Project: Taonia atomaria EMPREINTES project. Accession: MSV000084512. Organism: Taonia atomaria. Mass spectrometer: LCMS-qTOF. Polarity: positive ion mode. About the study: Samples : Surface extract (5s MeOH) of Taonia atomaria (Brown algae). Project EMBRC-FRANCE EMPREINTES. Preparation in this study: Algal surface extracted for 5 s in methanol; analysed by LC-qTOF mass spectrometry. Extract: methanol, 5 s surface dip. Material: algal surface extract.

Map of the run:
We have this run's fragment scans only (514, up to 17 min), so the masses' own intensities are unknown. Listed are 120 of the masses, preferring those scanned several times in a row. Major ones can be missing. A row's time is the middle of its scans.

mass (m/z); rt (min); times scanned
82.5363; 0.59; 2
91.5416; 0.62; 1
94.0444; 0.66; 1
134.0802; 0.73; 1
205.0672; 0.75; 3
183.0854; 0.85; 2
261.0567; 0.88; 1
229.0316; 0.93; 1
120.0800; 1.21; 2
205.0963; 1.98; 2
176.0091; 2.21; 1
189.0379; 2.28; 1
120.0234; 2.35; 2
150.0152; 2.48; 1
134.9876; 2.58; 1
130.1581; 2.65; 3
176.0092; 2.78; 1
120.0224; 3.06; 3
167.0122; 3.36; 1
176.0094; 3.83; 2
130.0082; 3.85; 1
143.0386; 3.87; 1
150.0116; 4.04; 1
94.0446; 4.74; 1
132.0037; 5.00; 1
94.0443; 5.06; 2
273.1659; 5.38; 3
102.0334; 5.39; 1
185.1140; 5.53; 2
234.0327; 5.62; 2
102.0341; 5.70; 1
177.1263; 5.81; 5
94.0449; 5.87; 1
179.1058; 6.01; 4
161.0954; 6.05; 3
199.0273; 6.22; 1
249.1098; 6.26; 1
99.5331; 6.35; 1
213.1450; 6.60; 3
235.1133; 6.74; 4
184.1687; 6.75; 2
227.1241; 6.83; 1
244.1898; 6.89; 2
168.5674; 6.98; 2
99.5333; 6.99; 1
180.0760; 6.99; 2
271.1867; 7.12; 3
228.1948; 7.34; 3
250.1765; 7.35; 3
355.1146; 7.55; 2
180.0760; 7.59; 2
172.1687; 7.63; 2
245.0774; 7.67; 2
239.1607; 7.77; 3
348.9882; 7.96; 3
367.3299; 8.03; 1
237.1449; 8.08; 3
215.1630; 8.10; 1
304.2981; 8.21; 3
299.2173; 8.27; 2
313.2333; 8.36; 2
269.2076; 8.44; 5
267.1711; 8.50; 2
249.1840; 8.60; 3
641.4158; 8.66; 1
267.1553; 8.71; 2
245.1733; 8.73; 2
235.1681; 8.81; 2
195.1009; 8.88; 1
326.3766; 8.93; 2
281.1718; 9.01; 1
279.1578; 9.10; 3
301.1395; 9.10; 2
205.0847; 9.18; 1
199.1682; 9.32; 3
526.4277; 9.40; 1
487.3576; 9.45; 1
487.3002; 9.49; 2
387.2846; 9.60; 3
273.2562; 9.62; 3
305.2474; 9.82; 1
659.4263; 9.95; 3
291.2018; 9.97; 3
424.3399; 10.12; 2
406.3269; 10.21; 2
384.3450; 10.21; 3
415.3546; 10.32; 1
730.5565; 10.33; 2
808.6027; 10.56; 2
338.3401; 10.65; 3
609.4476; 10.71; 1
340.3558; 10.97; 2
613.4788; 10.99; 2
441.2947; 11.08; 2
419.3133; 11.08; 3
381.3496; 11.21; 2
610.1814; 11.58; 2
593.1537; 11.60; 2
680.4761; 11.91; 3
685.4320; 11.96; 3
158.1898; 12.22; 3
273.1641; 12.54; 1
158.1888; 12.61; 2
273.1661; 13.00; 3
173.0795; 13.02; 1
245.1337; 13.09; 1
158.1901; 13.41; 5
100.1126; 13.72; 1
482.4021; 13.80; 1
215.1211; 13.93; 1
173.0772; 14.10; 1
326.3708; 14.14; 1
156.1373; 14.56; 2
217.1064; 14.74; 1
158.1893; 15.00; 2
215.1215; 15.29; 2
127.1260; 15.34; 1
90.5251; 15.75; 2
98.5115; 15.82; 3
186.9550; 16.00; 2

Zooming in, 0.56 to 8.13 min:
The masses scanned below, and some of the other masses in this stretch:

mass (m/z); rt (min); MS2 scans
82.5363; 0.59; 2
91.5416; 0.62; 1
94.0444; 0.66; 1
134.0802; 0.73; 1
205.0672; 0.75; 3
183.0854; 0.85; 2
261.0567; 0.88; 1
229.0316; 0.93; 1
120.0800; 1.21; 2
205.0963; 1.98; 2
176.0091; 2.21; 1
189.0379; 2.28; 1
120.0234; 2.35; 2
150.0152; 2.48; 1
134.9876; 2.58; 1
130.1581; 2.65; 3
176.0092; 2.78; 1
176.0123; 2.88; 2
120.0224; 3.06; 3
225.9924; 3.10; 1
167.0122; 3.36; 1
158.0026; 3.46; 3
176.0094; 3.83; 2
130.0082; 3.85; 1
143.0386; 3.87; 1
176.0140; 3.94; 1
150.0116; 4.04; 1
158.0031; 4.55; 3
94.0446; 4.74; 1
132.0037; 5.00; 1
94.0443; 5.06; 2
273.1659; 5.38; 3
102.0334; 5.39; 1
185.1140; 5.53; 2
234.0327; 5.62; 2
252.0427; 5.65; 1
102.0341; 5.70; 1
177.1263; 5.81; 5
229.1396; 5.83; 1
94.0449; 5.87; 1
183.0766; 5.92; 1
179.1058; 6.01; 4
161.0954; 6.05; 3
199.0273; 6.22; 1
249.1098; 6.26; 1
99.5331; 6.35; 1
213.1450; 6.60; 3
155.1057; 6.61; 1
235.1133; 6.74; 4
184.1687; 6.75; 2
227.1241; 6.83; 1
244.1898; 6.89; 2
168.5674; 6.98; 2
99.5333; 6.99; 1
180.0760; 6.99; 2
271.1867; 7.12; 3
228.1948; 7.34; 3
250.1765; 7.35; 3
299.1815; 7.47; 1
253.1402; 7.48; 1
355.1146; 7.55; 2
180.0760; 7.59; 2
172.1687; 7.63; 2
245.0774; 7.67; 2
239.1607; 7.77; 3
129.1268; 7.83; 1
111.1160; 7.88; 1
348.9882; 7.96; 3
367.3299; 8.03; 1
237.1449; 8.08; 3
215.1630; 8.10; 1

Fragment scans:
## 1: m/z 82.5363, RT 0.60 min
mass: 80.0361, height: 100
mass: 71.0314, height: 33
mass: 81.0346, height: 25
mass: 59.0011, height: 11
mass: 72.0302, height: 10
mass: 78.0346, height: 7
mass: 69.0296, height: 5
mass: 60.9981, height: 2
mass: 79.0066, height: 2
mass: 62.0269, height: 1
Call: Formula: undetermined. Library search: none.

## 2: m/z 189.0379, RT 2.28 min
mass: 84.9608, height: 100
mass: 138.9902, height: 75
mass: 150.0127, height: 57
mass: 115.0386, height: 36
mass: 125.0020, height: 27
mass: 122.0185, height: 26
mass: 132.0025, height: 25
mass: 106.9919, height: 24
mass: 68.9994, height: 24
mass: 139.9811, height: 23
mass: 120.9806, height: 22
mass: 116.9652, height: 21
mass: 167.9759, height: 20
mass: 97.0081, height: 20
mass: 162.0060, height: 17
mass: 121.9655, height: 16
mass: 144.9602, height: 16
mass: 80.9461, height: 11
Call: Precursor loses C2H2O3 to 115.0386. Small ions: 115.0386 C5H7O3+. Formula: undetermined. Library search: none.

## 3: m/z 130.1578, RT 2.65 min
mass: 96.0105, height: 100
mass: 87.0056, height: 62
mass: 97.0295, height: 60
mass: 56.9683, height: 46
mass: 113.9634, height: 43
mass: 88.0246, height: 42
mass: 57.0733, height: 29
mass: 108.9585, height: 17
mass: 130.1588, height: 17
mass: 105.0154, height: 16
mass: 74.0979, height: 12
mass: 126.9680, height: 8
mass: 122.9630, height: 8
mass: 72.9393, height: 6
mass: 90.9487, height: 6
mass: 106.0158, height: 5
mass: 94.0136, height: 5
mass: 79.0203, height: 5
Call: Ion formula probably C8H20N+. This spectrum alone may not be enough to confirm it. Much of the strong signal is not assigned to this ion.

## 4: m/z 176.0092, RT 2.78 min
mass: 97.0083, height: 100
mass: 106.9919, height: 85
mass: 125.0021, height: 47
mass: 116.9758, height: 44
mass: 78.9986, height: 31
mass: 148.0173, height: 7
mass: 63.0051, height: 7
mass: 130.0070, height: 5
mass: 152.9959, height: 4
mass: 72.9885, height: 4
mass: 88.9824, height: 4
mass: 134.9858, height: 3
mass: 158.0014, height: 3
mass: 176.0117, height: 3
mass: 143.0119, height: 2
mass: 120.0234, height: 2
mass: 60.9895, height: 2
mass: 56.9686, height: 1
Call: Formula candidates: C5H7NO4P+, score 0.22. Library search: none.

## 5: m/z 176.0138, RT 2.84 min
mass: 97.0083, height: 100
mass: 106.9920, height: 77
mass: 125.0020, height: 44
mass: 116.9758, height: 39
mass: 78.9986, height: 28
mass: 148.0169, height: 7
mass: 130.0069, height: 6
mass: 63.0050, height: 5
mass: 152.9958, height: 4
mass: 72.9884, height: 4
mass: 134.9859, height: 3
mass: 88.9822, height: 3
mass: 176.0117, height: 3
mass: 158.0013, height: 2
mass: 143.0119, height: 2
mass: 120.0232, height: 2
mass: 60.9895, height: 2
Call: Likely calcium adduct ion: CaC8H8O2+.

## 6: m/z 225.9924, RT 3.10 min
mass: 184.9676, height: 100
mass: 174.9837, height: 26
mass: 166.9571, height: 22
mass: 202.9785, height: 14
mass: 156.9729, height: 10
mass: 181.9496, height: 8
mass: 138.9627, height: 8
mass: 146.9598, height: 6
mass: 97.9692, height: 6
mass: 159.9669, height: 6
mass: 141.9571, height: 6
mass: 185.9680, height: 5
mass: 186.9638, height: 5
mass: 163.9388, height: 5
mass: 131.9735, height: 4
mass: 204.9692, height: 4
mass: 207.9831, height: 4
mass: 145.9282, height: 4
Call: Reads as inorganic or metal-containing ion.

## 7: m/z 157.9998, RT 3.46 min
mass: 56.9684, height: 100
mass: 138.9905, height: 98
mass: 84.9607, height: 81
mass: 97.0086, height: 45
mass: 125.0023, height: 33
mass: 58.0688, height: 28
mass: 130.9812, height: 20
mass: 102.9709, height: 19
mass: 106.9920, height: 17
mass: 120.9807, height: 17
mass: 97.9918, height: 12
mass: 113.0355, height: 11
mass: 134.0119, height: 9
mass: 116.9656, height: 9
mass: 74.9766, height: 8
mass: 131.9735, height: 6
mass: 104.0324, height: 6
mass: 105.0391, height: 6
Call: Likely calcium adduct ion: CaC6H7ONa+.

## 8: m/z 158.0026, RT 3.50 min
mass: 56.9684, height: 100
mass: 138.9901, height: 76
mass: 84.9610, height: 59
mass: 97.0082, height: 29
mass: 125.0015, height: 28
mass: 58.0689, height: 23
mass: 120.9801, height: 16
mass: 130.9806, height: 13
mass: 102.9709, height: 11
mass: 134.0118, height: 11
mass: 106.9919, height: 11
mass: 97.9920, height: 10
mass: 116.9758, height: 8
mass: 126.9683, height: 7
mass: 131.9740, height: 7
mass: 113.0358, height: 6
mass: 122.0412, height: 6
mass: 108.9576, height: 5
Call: Likely calcium adduct ion: CaC8H6O+.

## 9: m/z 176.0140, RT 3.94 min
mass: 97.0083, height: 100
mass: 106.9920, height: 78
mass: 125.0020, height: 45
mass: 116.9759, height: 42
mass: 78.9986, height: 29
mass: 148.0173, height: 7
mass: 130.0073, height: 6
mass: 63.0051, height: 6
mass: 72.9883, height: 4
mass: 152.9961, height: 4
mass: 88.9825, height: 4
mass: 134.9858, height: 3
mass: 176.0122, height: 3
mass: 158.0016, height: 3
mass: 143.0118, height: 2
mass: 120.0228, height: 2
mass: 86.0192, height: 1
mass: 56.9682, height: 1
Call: Likely calcium adduct ion: CaC8H8O2+.

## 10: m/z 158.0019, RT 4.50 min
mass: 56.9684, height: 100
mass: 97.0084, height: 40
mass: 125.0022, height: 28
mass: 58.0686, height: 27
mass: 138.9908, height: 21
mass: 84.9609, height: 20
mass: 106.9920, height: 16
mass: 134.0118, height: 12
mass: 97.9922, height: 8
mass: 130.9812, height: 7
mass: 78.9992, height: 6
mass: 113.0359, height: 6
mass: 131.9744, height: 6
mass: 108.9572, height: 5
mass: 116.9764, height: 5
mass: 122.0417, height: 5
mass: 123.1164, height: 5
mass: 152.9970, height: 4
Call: Likely calcium adduct ion: CaC6H4N3+.

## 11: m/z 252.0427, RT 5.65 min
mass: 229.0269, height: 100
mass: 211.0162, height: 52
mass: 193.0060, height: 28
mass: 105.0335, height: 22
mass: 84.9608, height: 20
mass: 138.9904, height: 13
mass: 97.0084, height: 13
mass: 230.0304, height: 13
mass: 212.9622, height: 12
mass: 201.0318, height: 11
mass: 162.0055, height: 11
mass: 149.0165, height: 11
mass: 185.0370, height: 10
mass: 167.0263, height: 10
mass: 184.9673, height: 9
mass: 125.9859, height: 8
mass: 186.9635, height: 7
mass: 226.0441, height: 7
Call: Reads as metal adduct ion.

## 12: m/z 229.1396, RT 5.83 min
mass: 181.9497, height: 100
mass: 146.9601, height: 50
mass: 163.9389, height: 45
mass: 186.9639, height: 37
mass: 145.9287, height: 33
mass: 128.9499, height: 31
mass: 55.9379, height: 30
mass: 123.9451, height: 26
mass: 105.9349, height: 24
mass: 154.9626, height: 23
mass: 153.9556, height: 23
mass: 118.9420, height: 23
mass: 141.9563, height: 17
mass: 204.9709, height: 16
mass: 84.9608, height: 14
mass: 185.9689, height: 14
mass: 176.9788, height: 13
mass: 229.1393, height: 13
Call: Reads as inorganic or metal-containing ion.

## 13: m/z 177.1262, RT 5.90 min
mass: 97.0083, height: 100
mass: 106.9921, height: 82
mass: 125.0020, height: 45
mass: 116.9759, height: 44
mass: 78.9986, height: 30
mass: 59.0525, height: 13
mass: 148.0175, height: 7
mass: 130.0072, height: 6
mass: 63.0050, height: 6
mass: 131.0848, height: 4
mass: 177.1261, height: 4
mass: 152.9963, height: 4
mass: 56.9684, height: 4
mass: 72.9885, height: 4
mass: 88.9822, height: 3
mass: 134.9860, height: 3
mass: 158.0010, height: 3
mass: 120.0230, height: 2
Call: Ion formula probably C12H17O+. This spectrum alone may not be enough to confirm it. Much of the strong signal is not assigned to this ion.

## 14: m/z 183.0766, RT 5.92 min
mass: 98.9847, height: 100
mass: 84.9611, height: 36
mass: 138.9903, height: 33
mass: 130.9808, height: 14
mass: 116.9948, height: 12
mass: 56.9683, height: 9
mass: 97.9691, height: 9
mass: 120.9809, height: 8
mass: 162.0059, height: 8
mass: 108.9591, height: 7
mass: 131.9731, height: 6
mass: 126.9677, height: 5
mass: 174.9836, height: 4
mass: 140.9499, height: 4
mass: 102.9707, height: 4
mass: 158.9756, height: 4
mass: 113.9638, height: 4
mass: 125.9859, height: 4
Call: Likely formula C6H15O4P ([M+H]+, ion C6H16O4P+).
Structure candidates for C6H15O4P [M+H]+, most likely first: 0.17 Triethyl phosphate, CCOP(=O)(OCC)OCC; 0.83 other

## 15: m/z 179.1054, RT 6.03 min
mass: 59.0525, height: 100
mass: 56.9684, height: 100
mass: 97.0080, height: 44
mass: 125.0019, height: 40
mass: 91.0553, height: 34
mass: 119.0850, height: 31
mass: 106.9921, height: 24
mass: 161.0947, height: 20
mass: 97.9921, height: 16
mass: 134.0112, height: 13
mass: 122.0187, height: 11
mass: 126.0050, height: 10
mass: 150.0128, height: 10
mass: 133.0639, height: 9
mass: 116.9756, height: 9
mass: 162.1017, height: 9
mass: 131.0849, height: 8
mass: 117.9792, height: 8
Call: Precursor loses H2O to 161.0947, C2H4O2 to 119.0850. Likely formula C11H14O2 ([M+H]+, ion C11H15O2+). Much of the strong signal is not assigned to this ion.

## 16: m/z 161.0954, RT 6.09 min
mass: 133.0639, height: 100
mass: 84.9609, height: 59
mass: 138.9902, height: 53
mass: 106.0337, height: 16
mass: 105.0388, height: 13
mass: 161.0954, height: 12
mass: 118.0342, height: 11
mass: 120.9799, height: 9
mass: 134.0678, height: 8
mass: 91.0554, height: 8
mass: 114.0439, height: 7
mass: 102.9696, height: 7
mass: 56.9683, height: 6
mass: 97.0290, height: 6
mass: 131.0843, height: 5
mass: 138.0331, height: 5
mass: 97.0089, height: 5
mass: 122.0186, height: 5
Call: Elutes with scan 15, and the two masses fit one molecule, C11H14O2, as [M+H]+ there and [M+H-H2O]+ here. The ion is then C11H13O+.

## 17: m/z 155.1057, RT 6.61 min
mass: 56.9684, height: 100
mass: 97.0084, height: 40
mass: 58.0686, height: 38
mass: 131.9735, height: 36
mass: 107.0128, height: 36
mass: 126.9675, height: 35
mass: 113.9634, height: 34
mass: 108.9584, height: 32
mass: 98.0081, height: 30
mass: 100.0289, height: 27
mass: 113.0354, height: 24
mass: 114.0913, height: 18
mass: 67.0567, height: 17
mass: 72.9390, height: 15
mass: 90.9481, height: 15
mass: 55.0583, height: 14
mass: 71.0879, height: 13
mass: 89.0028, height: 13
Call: Likely formula C9H14O2 ([M+H]+, ion C9H15O2+). Much of the strong signal is not assigned to this ion.

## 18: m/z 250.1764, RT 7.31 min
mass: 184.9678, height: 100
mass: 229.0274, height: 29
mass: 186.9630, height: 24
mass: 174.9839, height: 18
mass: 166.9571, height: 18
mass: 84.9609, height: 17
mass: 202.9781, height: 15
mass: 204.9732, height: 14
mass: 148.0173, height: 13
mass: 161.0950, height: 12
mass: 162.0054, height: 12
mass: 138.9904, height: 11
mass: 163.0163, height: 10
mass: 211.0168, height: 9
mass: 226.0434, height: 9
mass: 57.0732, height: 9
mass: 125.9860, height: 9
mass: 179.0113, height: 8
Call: The ion is C13H25NNaO2+. Another ion of the same compound would help confirm this. Much of the strong signal is not assigned to this ion.

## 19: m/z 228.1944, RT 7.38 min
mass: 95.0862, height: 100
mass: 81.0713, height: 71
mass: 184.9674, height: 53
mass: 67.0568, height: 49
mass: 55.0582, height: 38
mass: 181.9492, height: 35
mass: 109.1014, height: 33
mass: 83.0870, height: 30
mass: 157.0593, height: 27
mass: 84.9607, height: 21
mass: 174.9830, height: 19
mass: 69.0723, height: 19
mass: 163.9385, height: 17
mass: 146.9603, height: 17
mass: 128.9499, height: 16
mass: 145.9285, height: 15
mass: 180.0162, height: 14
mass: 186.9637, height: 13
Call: The ion is C13H26NO2+. A better scan would help confirm this. Much of the strong signal is not assigned to this ion.

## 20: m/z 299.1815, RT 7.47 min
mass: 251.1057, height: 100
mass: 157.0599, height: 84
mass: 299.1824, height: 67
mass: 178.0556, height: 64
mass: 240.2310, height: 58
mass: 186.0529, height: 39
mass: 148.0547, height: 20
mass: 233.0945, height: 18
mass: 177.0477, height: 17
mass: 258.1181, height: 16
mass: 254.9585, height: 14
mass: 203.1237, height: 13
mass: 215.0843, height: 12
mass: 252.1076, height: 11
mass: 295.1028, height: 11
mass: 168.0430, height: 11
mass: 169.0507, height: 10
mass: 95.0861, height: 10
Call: Small ions: 95.0861 C7H11+. Formula: undetermined. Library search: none.

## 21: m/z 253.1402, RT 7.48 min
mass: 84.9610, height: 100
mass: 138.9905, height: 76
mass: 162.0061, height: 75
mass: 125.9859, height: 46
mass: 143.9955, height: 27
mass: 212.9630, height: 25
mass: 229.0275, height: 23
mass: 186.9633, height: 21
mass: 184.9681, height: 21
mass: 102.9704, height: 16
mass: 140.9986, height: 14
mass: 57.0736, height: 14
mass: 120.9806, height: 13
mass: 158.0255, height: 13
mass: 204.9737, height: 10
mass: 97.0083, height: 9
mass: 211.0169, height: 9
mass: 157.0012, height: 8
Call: Ion formula probably C12H22NaO4+. This spectrum alone may not be enough to confirm it. Much of the strong signal is not assigned to this ion.

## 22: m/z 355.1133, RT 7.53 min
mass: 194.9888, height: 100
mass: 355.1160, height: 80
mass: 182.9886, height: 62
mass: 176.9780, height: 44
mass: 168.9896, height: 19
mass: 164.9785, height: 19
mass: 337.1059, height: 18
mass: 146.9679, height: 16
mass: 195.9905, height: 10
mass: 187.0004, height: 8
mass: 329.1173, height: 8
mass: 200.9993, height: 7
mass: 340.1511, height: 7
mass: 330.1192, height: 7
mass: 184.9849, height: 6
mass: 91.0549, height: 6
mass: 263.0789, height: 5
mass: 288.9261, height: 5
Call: Precursor loses H2O to 337.1059. Likely formula C18H20O6 ([M+Na]+, ion C18H20NaO6+).

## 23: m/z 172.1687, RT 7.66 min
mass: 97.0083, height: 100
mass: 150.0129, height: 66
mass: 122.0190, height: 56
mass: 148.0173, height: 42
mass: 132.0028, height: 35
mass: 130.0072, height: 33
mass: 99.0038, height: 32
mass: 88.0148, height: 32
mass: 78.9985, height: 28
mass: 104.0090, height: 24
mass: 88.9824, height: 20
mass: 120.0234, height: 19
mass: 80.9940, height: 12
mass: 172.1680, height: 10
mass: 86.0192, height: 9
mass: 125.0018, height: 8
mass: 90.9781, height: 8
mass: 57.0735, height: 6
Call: Ion formula probably C10H22NO+. Much of the strong signal is not assigned to this ion.

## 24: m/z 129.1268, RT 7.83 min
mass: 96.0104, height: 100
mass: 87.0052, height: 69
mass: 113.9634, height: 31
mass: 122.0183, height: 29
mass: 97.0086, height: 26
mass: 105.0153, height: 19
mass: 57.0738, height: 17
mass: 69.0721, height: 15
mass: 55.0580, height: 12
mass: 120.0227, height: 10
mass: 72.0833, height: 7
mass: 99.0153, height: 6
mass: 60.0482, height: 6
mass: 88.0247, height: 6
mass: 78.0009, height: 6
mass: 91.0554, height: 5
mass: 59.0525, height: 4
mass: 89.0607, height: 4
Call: Ion formula probably C8H17O+. Another ion of the same compound would help confirm this. Much of the strong signal is not assigned to this ion.

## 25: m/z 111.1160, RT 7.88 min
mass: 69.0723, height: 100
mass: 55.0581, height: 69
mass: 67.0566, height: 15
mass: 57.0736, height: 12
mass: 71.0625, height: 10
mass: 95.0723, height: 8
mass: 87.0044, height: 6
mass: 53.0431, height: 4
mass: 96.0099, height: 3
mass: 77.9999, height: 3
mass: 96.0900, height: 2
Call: The ion is C8H15+. A better scan would help confirm this. Much of the strong signal is not assigned to this ion.

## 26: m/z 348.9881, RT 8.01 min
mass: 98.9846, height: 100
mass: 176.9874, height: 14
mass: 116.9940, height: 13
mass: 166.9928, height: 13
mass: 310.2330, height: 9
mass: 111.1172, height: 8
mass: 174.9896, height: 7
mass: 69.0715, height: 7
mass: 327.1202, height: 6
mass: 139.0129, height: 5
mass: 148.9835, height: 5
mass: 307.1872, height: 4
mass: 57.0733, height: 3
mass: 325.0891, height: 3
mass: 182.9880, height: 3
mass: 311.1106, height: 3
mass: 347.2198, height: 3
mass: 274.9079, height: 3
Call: Small ions: 139.0129 C5H3N2O3+, 111.1172 C8H15+. Formula: undetermined. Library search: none.

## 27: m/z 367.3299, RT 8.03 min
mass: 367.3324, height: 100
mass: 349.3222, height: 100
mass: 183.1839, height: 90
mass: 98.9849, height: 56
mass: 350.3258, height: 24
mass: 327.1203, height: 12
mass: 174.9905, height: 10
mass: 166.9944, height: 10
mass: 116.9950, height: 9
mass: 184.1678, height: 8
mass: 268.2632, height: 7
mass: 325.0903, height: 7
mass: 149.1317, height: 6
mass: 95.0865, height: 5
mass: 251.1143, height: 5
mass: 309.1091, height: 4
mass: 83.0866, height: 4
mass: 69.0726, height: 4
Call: Precursor loses H2O to 349.3222. Small ions: 95.0865 C7H11+. Formula: undetermined. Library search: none.

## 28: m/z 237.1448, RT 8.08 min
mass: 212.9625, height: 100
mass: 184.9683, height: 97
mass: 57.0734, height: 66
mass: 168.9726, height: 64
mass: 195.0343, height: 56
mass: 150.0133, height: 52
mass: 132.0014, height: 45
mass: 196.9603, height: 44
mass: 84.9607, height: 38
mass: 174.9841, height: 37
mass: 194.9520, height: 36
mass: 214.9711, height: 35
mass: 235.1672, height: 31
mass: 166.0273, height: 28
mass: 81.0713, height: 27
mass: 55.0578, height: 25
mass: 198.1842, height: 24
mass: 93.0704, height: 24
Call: Formula: undetermined. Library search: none.

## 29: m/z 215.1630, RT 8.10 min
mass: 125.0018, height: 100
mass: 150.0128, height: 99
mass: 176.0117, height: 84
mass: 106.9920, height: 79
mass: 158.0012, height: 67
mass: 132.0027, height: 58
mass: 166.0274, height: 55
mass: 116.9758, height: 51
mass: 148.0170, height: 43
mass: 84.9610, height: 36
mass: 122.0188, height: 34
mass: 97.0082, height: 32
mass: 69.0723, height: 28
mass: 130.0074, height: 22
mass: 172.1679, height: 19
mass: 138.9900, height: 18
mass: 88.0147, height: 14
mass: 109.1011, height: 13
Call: Small ions: 109.1011 C8H13+. Formula: undetermined. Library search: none.

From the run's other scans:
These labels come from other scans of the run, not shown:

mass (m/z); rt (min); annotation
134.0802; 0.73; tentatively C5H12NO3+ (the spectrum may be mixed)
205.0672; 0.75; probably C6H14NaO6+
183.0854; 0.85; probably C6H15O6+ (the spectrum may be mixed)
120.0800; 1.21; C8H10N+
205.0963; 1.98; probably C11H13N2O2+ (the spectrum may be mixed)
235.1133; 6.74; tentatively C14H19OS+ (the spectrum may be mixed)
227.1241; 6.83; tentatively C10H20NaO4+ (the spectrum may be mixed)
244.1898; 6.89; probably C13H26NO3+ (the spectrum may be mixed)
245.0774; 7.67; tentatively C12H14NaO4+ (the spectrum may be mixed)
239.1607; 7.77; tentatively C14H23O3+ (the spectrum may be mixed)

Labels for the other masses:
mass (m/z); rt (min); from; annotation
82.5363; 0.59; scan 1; unlabelled
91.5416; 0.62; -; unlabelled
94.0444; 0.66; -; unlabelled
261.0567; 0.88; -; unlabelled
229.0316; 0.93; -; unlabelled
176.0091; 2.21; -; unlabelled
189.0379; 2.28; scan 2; unlabelled
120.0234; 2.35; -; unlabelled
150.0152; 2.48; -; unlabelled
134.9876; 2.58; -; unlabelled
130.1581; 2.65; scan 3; tentatively C8H20N+ (the spectrum may be mixed)
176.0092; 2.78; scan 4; unlabelled
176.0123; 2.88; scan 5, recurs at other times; probably a calcium adduct ion (perhaps background, or a peak's tail)
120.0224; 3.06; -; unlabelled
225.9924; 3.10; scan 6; probably an inorganic or metal-containing ion
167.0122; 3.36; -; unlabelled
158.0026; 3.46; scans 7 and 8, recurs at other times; probably a calcium adduct ion (perhaps background, or a peak's tail)
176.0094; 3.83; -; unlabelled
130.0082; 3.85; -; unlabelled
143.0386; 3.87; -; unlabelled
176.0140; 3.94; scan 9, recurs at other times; probably a calcium adduct ion (perhaps background, or a peak's tail)
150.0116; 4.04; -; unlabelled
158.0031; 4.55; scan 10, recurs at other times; probably a calcium adduct ion (perhaps background, or a peak's tail)
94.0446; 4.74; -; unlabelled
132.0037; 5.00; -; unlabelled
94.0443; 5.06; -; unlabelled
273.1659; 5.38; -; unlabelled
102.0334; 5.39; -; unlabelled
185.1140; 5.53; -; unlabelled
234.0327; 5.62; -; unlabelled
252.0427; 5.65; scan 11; probably a metal adduct ion
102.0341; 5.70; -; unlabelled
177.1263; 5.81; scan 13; tentatively C12H17O+ (the spectrum may be mixed)
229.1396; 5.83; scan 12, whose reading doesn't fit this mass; unlabelled
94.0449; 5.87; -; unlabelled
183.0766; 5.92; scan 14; probably C6H15O4P [M+H]+
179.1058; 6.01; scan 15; probably C11H14O2 [M+H]+ (the spectrum may be mixed)
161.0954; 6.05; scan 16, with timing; probably [M+H-H2O]+ of the molecule that gives 179.1058 (C11H14O2)
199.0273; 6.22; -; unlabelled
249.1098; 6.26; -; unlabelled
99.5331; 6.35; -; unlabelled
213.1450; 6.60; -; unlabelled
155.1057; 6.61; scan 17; probably C9H14O2 [M+H]+ (the spectrum may be mixed)
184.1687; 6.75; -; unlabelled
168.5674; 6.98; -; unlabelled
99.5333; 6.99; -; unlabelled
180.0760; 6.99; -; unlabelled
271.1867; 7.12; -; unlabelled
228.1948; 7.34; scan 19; probably C13H26NO2+ (the spectrum may be mixed)
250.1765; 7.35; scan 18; probably C13H25NNaO2+ (the spectrum may be mixed)
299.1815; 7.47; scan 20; unlabelled
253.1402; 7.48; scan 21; tentatively C12H22NaO4+ (the spectrum may be mixed)
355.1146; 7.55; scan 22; probably C18H20O6 [M+Na]+
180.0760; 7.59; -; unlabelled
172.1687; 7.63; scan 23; tentatively C10H22NO+ (the spectrum may be mixed)
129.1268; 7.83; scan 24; tentatively C8H17O+ (the spectrum may be mixed)
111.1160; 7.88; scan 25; probably C8H15+ (the spectrum may be mixed)
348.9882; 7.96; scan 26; unlabelled
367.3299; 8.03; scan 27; unlabelled
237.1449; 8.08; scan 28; unlabelled
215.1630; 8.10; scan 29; unlabelled

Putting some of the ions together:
- At 6.01 min, 2 masses probably come from one molecule, C11H14O2: 179.1058 [M+H]+ and 161.0954 [M+H-H2O]+.